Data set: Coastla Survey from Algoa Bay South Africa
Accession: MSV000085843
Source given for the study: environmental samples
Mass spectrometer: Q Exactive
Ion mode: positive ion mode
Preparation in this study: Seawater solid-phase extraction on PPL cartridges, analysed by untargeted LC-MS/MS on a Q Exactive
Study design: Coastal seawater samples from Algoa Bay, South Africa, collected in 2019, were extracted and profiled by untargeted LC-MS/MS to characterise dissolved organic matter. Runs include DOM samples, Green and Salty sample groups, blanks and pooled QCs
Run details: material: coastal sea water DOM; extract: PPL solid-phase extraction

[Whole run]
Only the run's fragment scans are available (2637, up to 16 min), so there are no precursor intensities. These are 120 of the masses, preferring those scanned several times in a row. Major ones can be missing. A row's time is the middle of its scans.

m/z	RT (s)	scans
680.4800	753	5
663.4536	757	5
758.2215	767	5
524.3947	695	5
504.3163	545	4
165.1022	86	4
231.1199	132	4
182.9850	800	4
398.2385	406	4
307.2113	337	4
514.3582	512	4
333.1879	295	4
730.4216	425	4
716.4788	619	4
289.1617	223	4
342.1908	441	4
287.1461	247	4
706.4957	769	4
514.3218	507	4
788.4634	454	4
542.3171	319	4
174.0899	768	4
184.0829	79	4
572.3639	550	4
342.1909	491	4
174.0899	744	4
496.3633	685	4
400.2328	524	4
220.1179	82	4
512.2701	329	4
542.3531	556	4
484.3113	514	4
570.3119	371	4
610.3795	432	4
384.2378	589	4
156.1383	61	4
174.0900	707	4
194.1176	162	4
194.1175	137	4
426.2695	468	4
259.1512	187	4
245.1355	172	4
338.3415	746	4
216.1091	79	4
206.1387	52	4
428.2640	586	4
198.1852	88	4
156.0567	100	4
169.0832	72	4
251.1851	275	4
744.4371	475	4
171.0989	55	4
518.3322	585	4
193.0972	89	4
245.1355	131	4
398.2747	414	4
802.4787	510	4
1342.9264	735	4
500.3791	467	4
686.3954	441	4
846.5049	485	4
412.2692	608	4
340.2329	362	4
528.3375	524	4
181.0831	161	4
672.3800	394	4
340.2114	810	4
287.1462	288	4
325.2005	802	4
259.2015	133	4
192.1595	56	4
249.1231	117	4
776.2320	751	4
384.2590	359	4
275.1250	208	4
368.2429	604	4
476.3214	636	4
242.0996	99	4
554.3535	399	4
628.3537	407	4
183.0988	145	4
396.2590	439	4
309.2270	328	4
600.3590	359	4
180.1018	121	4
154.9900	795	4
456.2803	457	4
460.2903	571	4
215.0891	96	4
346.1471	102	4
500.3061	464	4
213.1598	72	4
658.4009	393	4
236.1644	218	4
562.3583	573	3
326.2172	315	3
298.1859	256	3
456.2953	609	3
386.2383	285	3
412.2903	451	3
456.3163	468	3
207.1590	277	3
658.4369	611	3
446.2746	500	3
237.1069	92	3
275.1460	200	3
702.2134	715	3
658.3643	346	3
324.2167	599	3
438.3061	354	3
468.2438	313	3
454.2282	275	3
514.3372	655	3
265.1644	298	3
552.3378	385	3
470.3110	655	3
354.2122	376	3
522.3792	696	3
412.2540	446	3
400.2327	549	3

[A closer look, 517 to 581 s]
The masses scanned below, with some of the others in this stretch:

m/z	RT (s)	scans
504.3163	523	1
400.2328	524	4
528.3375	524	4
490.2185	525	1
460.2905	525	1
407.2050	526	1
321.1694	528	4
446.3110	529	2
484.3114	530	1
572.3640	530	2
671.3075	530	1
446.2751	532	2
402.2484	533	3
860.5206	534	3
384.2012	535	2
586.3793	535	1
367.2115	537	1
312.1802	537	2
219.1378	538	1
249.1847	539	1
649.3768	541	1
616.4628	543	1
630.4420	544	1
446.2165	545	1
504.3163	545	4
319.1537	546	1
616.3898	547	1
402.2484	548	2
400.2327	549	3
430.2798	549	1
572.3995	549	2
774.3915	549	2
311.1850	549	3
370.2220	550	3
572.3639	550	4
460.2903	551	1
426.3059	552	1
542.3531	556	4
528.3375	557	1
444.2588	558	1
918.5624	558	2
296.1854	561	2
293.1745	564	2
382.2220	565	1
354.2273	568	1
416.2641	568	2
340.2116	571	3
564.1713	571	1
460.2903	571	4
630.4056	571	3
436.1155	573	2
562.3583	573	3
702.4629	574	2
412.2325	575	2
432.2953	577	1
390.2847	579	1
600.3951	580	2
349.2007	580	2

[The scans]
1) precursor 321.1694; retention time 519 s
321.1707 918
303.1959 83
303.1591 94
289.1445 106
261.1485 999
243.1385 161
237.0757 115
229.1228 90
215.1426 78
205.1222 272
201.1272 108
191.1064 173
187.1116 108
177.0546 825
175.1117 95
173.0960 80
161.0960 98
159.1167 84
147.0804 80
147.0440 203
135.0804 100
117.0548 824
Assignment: Ion formula C18H25O5+; adduct and structure open.
Peak assignments:
  117.0548: C5H9O3+
  135.0804: C9H11O+
  147.0440: C9H7O2+
  147.0804: C10H11O+
  159.1167: C12H15+
  161.0960: C11H13O+
  173.0960: C12H13O+
  175.1117: C12H15O+
  177.0546: C10H9O3+
  187.1116: C13H15O+
  191.1064: C12H15O2+
  201.1272: C14H17O+
  205.1222: C13H17O2+
  215.1426: C15H19O+
  229.1228: C15H17O2+ loss of C3H8O3
  237.0757: C12H13O5+ loss of C6H12
  243.1385: C16H19O2+ loss of C2H6O3
  261.1485: C16H21O3+ loss of C2H4O2
  289.1445: C17H21O4+ loss of CH4O
  303.1591: C18H23O4+ loss of H2O
  321.1707: precursor

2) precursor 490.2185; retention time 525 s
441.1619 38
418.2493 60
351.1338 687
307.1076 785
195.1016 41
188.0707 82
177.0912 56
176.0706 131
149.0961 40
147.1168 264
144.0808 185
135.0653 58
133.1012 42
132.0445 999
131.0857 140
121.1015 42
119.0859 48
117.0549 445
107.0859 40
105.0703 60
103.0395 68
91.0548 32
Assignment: By mass alone: 147.1168 C11H15+, 144.0808 C10H10N+, 135.0653 C5H11O4+, 131.0857 C10H11+, 117.0549 C5H9O3+, 105.0703 C8H9+, 103.0395 C4H7O3+.

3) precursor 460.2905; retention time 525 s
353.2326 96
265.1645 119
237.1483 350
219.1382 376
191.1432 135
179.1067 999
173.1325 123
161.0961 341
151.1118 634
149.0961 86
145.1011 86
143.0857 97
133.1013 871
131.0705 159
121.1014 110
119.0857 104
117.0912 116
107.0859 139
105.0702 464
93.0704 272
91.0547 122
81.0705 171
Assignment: Ion C23H42NO8+, likely [M+NH4]+ of C23H38O8; structure open.
Peak assignments:
  81.0705: C6H9+
  91.0547: C7H7+
  93.0704: C7H9+
  105.0702: C8H9+
  107.0859: C8H11+
  117.0912: C6H13O2+
  119.0857: C9H11+
  121.1014: C9H13+
  131.0705: C6H11O3+
  133.1013: C10H13+
  143.0857: C11H11+
  145.1011: C11H13+
  149.0961: C10H13O+
  151.1118: C10H15O+
  161.0961: C11H13O+
  173.1325: C13H17+
  179.1067: C11H15O2+
  191.1432: C13H19O+
  219.1382: C14H19O2+
  237.1483: C14H21O3+
  265.1645: C12H25O6+
  353.2326: C20H33O5+

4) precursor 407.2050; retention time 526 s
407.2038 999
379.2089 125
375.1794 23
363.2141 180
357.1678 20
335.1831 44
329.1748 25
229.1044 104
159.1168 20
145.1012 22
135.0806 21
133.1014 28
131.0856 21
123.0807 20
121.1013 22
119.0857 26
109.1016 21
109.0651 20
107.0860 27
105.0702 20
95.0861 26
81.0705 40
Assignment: Neutral losses: CH4O to 375.1794. By mass alone: 159.1168 C12H15+, 145.1012 C11H13+, 135.0806 C9H11O+, 133.1014 C10H13+, 131.0856 C10H11+, 123.0807 C8H11O+, 121.1013 C9H13+, 119.0857 C9H11+, 109.1016 C8H13+, 109.0651 C7H9O+, 107.0860 C8H11+, 105.0702 C8H9+, 95.0861 C7H11+. Formula candidates: C20H32NaO7+ 0.22.

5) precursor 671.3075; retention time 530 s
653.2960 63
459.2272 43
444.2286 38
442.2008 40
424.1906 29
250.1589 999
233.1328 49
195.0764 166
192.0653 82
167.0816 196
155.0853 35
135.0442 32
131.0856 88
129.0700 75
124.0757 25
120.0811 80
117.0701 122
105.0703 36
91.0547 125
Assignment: Ion C37H43N4O8+, likely [M+H]+ of C37H42N4O8; structure open.
Peak assignments:
  91.0547: C7H7+
  117.0701: C9H9+
  120.0811: C8H10N+
  129.0700: C10H9+
  131.0856: C10H11+
  167.0816: C8H11N2O2+
  192.0653: C10H10NO3+
  195.0764: C9H11N2O3+
  233.1328: C18H17+
  250.1589: C18H20N+
  459.2272: C28H31N2O4+
  653.2960: C37H41N4O7+ loss of H2O

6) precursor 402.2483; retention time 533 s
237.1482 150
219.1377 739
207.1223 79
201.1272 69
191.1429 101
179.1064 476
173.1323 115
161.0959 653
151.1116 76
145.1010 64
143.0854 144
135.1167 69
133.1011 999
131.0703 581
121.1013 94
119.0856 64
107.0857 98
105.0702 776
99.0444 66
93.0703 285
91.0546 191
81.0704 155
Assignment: Ion C20H36NO7+, likely [M+NH4]+ of C20H32O7; structure open.
Peak assignments:
  81.0704: C6H9+
  91.0546: C7H7+
  93.0703: C7H9+
  99.0444: C5H7O2+
  105.0702: C8H9+
  107.0857: C8H11+
  119.0856: C9H11+
  121.1013: C9H13+
  131.0703: C6H11O3+
  133.1011: C10H13+
  135.1167: C10H15+
  143.0854: C11H11+
  145.1010: C11H13+
  151.1116: C10H15O+
  161.0959: C11H13O+
  173.1323: C13H17+
  179.1064: C11H15O2+
  191.1429: C13H19O+
  201.1272: C14H17O+
  207.1223: C9H19O5+
  219.1377: C14H19O2+
  237.1482: C14H21O3+

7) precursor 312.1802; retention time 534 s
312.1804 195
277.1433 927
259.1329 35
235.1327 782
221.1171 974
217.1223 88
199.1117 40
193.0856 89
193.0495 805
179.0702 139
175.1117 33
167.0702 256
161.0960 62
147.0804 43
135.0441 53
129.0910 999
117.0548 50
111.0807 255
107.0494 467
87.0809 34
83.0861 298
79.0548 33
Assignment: Ion formula C16H26NO5+; adduct and structure open.
Peak assignments:
  83.0861: C6H11+
  107.0494: C7H7O+
  111.0807: C7H11O+
  117.0548: C5H9O3+
  129.0910: C7H13O2+
  135.0441: C8H7O2+
  147.0804: C10H11O+
  161.0960: C11H13O+
  167.0702: C9H11O3+
  179.0702: C10H11O3+
  193.0856: C11H13O3+
  199.1117: C14H15O+
  217.1223: C14H17O2+
  221.1171: C13H17O3+ loss of C3H9NO2
  235.1327: C14H19O3+ loss of C2H7NO2
  277.1433: C16H21O4+ loss of H2O + NH3
  312.1804: precursor

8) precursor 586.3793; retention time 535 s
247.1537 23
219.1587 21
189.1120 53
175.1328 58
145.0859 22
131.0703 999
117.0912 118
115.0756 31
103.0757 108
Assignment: Ion C27H56NO12+, likely [M+NH4]+ of C27H52O12; structure open. Likely class: Carboxylic acids and derivatives.
Peak assignments:
  103.0757: C5H11O2+
  117.0912: C6H13O2+
  131.0703: C6H11O3+
  175.1328: C9H19O3+
  189.1120: C9H17O4+

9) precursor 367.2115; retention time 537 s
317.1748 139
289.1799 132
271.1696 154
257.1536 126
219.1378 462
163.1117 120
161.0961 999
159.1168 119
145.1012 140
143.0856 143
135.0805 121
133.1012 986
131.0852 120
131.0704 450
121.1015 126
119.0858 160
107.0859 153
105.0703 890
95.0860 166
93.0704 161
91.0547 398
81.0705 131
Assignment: Appears at about the same time as scan 6, and the two masses fit one molecule, C20H32O7, as [M+NH4]+ there and [M+H-H2O]+ here. So this ion is probably C20H31O6+.
Peak assignments:
  81.0705: C6H9+
  91.0547: C7H7+
  93.0704: C7H9+
  95.0860: C7H11+
  105.0703: C8H9+
  107.0859: C8H11+
  119.0858: C9H11+
  121.1015: C9H13+
  131.0704: C6H11O3+
  131.0852: C10H11+
  133.1012: C10H13+
  135.0805: C9H11O+
  143.0856: C11H11+
  145.1012: C11H13+
  159.1168: C12H15+
  161.0961: C11H13O+
  163.1117: C11H15O+
  219.1378: C14H19O2+
  257.1536: C17H21O2+
  271.1696: C18H23O2+
  289.1799: C18H25O3+ loss of C2H6O3
  317.1748: C19H25O4+

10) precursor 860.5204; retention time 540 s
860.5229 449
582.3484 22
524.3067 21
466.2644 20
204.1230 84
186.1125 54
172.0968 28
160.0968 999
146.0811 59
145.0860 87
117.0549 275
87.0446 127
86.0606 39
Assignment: By mass alone: 160.0968 C7H14NO3+, 146.0811 C6H12NO3+, 145.0860 C7H13O3+, 117.0549 C5H9O3+, 87.0446 C4H7O2+.

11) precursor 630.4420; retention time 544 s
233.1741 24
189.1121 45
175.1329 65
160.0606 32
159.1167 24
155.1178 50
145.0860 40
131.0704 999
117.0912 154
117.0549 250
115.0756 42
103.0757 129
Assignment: Ion C30H64NO12+, likely [M+NH4]+ of C30H60O12; structure open.
Chance of each structure for C30H60O12 [M+NH4]+:
  9% CC(O)COC(C)COC(C)COC(C)COC(C)COC(C)COC(C)COC(C)COC(C)COC(C)C(=O)O (in silico)
  6% CC(O)COC(C)COC(C)COC(C)COC(C)COC(C)COC(C)COC(C)COC(C)COCCC(=O)O
  85% none of these
Peak assignments:
  103.0757: C5H11O2+
  115.0756: C6H11O2+
  117.0549: C5H9O3+
  117.0912: C6H13O2+
  131.0704: C6H11O3+
  145.0860: C7H13O3+
  175.1329: C9H19O3+
  189.1121: C9H17O4+

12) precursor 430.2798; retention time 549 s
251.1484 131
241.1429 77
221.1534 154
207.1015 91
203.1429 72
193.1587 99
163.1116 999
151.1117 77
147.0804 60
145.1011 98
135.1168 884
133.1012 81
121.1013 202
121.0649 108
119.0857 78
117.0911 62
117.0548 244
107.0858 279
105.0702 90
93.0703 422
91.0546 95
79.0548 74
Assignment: Ion formula probably C22H40NO7+.
Peak assignments:
  79.0548: C6H7+
  91.0546: C7H7+
  93.0703: C7H9+
  105.0702: C8H9+
  107.0858: C8H11+
  117.0548: C5H9O3+
  117.0911: C6H13O2+
  119.0857: C9H11+
  121.0649: C8H9O+
  121.1013: C9H13+
  133.1012: C10H13+
  135.1168: C10H15+
  145.1011: C11H13+
  147.0804: C10H11O+
  151.1117: C10H15O+
  163.1116: C11H15O+
  193.1587: C13H21O+
  203.1429: C14H19O+
  207.1015: C12H15O3+
  221.1534: C14H21O2+
  241.1429: C13H21O4+
  251.1484: C11H23O6+

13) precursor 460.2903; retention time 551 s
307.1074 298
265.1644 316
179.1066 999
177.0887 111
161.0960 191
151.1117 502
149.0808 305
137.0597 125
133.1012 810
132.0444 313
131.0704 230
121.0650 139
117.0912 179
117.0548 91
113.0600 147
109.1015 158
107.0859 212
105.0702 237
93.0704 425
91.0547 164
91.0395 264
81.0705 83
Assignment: Ion formula probably C23H42NO8+.
Peak assignments:
  81.0705: C6H9+
  91.0395: C3H7O3+
  91.0547: C7H7+
  93.0704: C7H9+
  105.0702: C8H9+
  107.0859: C8H11+
  109.1015: C8H13+
  113.0600: C6H9O2+
  117.0548: C5H9O3+
  117.0912: C6H13O2+
  121.0650: C8H9O+
  131.0704: C6H11O3+
  133.1012: C10H13+
  137.0597: C8H9O2+
  149.0808: C6H13O4+
  151.1117: C10H15O+
  161.0960: C11H13O+
  179.1066: C11H15O2+
  265.1644: C12H25O6+

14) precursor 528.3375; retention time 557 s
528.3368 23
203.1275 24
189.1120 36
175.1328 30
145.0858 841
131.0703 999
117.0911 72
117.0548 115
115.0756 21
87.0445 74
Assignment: Ion C24H50NO11+, likely [M+NH4]+ of C24H46O11; structure open.
Chance of each structure for C24H46O11 [M+NH4]+:
  13% C=CCOCCOCCOCCOCCOCCOCCOCCOCCOCCC(=O)OCC
  12% CCOC(=O)CCOCCOCCOCCOCCOCCOCCOCCOC1CCCCO1
  75% none of these
Peak assignments:
  87.0445: C4H7O2+
  117.0548: C5H9O3+
  117.0911: C6H13O2+
  131.0703: C6H11O3+
  145.0858: C7H13O3+
  528.3368: precursor

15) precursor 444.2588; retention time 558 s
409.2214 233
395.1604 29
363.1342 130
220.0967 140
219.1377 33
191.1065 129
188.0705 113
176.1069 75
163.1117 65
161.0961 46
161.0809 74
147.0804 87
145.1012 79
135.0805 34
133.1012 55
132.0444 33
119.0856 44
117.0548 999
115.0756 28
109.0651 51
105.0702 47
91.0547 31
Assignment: Ion C22H38NO8+, likely [M+NH4]+ of C22H34O8; structure open.
Peak assignments:
  105.0702: C8H9+
  109.0651: C7H9O+
  117.0548: C5H9O3+
  119.0856: C9H11+
  133.1012: C10H13+
  145.1012: C11H13+
  147.0804: C10H11O+
  161.0809: C7H13O4+
  161.0961: C11H13O+
  163.1117: C11H15O+
  176.1069: C11H14NO+
  188.0705: C11H10NO2+
  191.1065: C12H15O2+
  220.0967: C12H14NO3+
  409.2214: C22H33O7+ loss of H2O + NH3

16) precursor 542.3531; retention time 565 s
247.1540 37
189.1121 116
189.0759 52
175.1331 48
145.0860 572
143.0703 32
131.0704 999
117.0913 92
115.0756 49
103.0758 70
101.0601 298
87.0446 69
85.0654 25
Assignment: Ion C25H52NO11+, likely [M+NH4]+ of C25H48O11; structure open.
Peak assignments:
  87.0446: C4H7O2+
  101.0601: C5H9O2+
  103.0758: C5H11O2+
  115.0756: C6H11O2+
  117.0913: C6H13O2+
  131.0704: C6H11O3+
  145.0860: C7H13O3+
  175.1331: C9H19O3+
  189.0759: C8H13O5+
  189.1121: C9H17O4+

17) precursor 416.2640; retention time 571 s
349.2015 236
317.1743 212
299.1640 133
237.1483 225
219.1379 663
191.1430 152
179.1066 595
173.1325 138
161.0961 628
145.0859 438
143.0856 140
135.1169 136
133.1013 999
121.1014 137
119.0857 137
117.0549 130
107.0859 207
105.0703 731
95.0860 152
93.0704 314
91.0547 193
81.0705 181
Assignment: Ion C21H38NO7+, likely [M+NH4]+ of C21H34O7; structure open.
Peak assignments:
  81.0705: C6H9+
  91.0547: C7H7+
  93.0704: C7H9+
  95.0860: C7H11+
  105.0703: C8H9+
  107.0859: C8H11+
  117.0549: C5H9O3+
  119.0857: C9H11+
  121.1014: C9H13+
  133.1013: C10H13+
  135.1169: C10H15+
  143.0856: C11H11+
  145.0859: C7H13O3+
  161.0961: C11H13O+
  173.1325: C13H17+
  179.1066: C11H15O2+
  191.1430: C13H19O+
  219.1379: C14H19O2+
  237.1483: C14H21O3+
  299.1640: C19H23O3+
  317.1743: C19H25O4+
  349.2015: C20H29O5+

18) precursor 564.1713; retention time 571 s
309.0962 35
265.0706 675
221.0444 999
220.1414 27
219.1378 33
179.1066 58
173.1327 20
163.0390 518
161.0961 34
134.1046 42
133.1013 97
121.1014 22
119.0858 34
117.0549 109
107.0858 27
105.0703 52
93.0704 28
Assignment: Ion C26H30NO13+, likely [M+NH4]+ of C26H26O13; structure open.
Peak assignments:
  105.0703: C8H9+
  117.0549: C5H9O3+
  133.1013: C10H13+
  163.0390: C9H7O3+
  179.1066: C11H15O2+
  221.0444: C11H9O5+
  265.0706: C13H13O6+

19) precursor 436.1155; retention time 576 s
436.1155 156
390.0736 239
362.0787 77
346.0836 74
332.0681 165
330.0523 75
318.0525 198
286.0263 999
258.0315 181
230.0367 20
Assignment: Ion C21H23ClNO7+, likely [M+H]+ of C21H22ClNO7; structure open.
Chance of each structure for C21H22ClNO7 [M+H]+:
  19% CCOC(=O)c1c(COCC(=O)OC)nc(C)c(C(=O)OC)c1-c1ccccc1Cl (in silico)
  3% CCOC(=O)c1c(C)nc(COCC(=O)O)c(C(=O)OCC)c1-c1ccccc1Cl (in silico)
  78% none of these
Peak assignments:
  258.0315: C14H9ClNO2+
  286.0263: C15H9ClNO3+
  318.0525: C16H13ClNO4+
  330.0523: C17H13ClNO4+
  332.0681: C17H15ClNO4+
  346.0836: C18H17ClNO4+ loss of C3H6O3
  362.0787: C18H17ClNO5+ loss of C3H6O2
  390.0736: C19H17ClNO6+ loss of C2H6O
  436.1155: precursor

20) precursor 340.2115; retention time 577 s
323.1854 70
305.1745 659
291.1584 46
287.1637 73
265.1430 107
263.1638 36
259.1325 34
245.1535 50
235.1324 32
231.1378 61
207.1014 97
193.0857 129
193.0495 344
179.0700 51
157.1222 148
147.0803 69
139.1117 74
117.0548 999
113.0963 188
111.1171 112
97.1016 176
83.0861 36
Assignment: Ion formula C18H30NO5+; adduct and structure open.
Peak assignments:
  97.1016: C7H13+
  111.1171: C8H15+
  113.0963: C7H13O+
  117.0548: C5H9O3+
  139.1117: C9H15O+
  147.0803: C10H11O+
  157.1222: C9H17O2+
  179.0700: C10H11O3+
  193.0857: C11H13O3+
  207.1014: C12H15O3+
  231.1378: C15H19O2+
  245.1535: C16H21O2+
  265.1430: C15H21O4+ loss of C3H9NO
  287.1637: C18H23O3+ loss of 2 H2O + NH3
  291.1584: C17H23O4+
  305.1745: C18H25O4+ loss of H2O + NH3
  323.1854: C18H27O5+ loss of NH3

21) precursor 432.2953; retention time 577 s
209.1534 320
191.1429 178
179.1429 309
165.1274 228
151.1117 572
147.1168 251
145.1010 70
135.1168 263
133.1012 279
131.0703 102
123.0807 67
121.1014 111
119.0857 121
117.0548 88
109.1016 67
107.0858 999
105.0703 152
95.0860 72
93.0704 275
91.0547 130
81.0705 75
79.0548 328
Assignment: Ion formula probably C22H42NO7+.
Peak assignments:
  79.0548: C6H7+
  81.0705: C6H9+
  91.0547: C7H7+
  93.0704: C7H9+
  95.0860: C7H11+
  105.0703: C8H9+
  107.0858: C8H11+
  109.1016: C8H13+
  117.0548: C5H9O3+
  119.0857: C9H11+
  121.1014: C9H13+
  123.0807: C8H11O+
  131.0703: C6H11O3+
  133.1012: C10H13+
  135.1168: C10H15+
  145.1010: C11H13+
  147.1168: C11H15+
  151.1117: C10H15O+
  165.1274: C11H17O+
  179.1429: C12H19O+
  191.1429: C13H19O+
  209.1534: C13H21O2+

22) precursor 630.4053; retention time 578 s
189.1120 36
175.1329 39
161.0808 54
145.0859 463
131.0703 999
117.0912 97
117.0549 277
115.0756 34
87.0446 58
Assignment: Ion C29H60NO13+, likely [M+NH4]+ of C29H56O13; structure open.
Peak assignments:
  87.0446: C4H7O2+
  117.0549: C5H9O3+
  117.0912: C6H13O2+
  131.0703: C6H11O3+
  145.0859: C7H13O3+
  161.0808: C7H13O4+

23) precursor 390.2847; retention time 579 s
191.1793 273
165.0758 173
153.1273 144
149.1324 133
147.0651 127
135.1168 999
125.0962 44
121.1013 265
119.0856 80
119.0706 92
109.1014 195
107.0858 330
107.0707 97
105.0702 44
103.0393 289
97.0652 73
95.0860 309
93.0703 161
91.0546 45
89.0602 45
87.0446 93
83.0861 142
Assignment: Ion C20H40NO6+, likely [M+NH4]+ of C20H36O6; structure open.
Peak assignments:
  83.0861: C6H11+
  87.0446: C4H7O2+
  89.0602: C4H9O2+
  91.0546: C7H7+
  93.0703: C7H9+
  95.0860: C7H11+
  97.0652: C6H9O+
  103.0393: C4H7O3+
  105.0702: C8H9+
  107.0707: C4H11O3+
  107.0858: C8H11+
  109.1014: C8H13+
  119.0706: C5H11O3+
  119.0856: C9H11+
  121.1013: C9H13+
  125.0962: C8H13O+
  135.1168: C10H15+
  147.0651: C6H11O4+
  149.1324: C11H17+
  153.1273: C10H17O+
  165.0758: C6H13O5+
  191.1793: C14H23+

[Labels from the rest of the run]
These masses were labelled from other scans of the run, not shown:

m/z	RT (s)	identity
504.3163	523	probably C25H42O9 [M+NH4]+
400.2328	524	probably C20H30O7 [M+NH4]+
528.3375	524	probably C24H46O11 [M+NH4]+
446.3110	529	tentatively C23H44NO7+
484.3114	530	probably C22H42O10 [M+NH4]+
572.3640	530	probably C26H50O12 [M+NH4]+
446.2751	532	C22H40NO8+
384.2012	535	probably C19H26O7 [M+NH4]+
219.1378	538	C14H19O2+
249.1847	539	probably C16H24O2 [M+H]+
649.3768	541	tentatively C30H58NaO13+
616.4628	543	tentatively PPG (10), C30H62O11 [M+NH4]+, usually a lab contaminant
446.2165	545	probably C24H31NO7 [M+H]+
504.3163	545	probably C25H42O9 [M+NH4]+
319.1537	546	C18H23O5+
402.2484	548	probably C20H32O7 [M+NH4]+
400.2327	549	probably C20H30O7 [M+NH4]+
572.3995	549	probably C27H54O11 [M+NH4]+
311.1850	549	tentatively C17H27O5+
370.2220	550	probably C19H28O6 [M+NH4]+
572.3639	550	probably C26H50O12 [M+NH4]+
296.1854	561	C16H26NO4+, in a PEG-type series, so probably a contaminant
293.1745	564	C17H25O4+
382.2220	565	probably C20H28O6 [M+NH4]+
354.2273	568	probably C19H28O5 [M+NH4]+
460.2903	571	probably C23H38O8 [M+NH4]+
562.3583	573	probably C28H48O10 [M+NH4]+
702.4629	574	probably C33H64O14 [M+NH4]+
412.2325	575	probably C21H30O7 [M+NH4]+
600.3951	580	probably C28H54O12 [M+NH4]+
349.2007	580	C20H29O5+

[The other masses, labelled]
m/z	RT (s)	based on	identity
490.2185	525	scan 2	unknown
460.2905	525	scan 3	probably C23H38O8 [M+NH4]+
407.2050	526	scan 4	unknown
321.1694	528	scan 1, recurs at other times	C18H25O5+ (perhaps background, or a peak's tail)
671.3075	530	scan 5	probably C37H42N4O8 [M+H]+
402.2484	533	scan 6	probably C20H32O7 [M+NH4]+
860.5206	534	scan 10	unknown
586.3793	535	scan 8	probably C27H52O12 [M+NH4]+
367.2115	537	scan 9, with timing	probably [M+H-H2O]+ of the molecule that gives 402.2484 (C20H32O7)
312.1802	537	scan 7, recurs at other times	C16H26NO5+ (perhaps background, or a peak's tail)
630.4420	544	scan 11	probably C30H60O12 [M+NH4]+
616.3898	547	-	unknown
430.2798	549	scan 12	tentatively C22H40NO7+
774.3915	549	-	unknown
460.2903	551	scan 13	tentatively C23H42NO8+
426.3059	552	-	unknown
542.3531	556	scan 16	probably C25H48O11 [M+NH4]+
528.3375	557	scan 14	probably C24H46O11 [M+NH4]+
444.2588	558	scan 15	probably C22H34O8 [M+NH4]+
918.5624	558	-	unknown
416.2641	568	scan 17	probably C21H34O7 [M+NH4]+
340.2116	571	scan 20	C18H30NO5+, in a PEG-type series, so probably a contaminant
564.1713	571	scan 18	probably C26H26O13 [M+NH4]+
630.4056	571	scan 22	probably C29H56O13 [M+NH4]+
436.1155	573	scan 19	probably C21H22ClNO7 [M+H]+
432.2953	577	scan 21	tentatively C22H42NO7+
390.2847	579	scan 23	probably C20H36O6 [M+NH4]+

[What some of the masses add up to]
- At 533 s, 2 masses probably come from one molecule, C20H32O7: 402.2484 [M+NH4]+ and 367.2115 [M+H-H2O]+.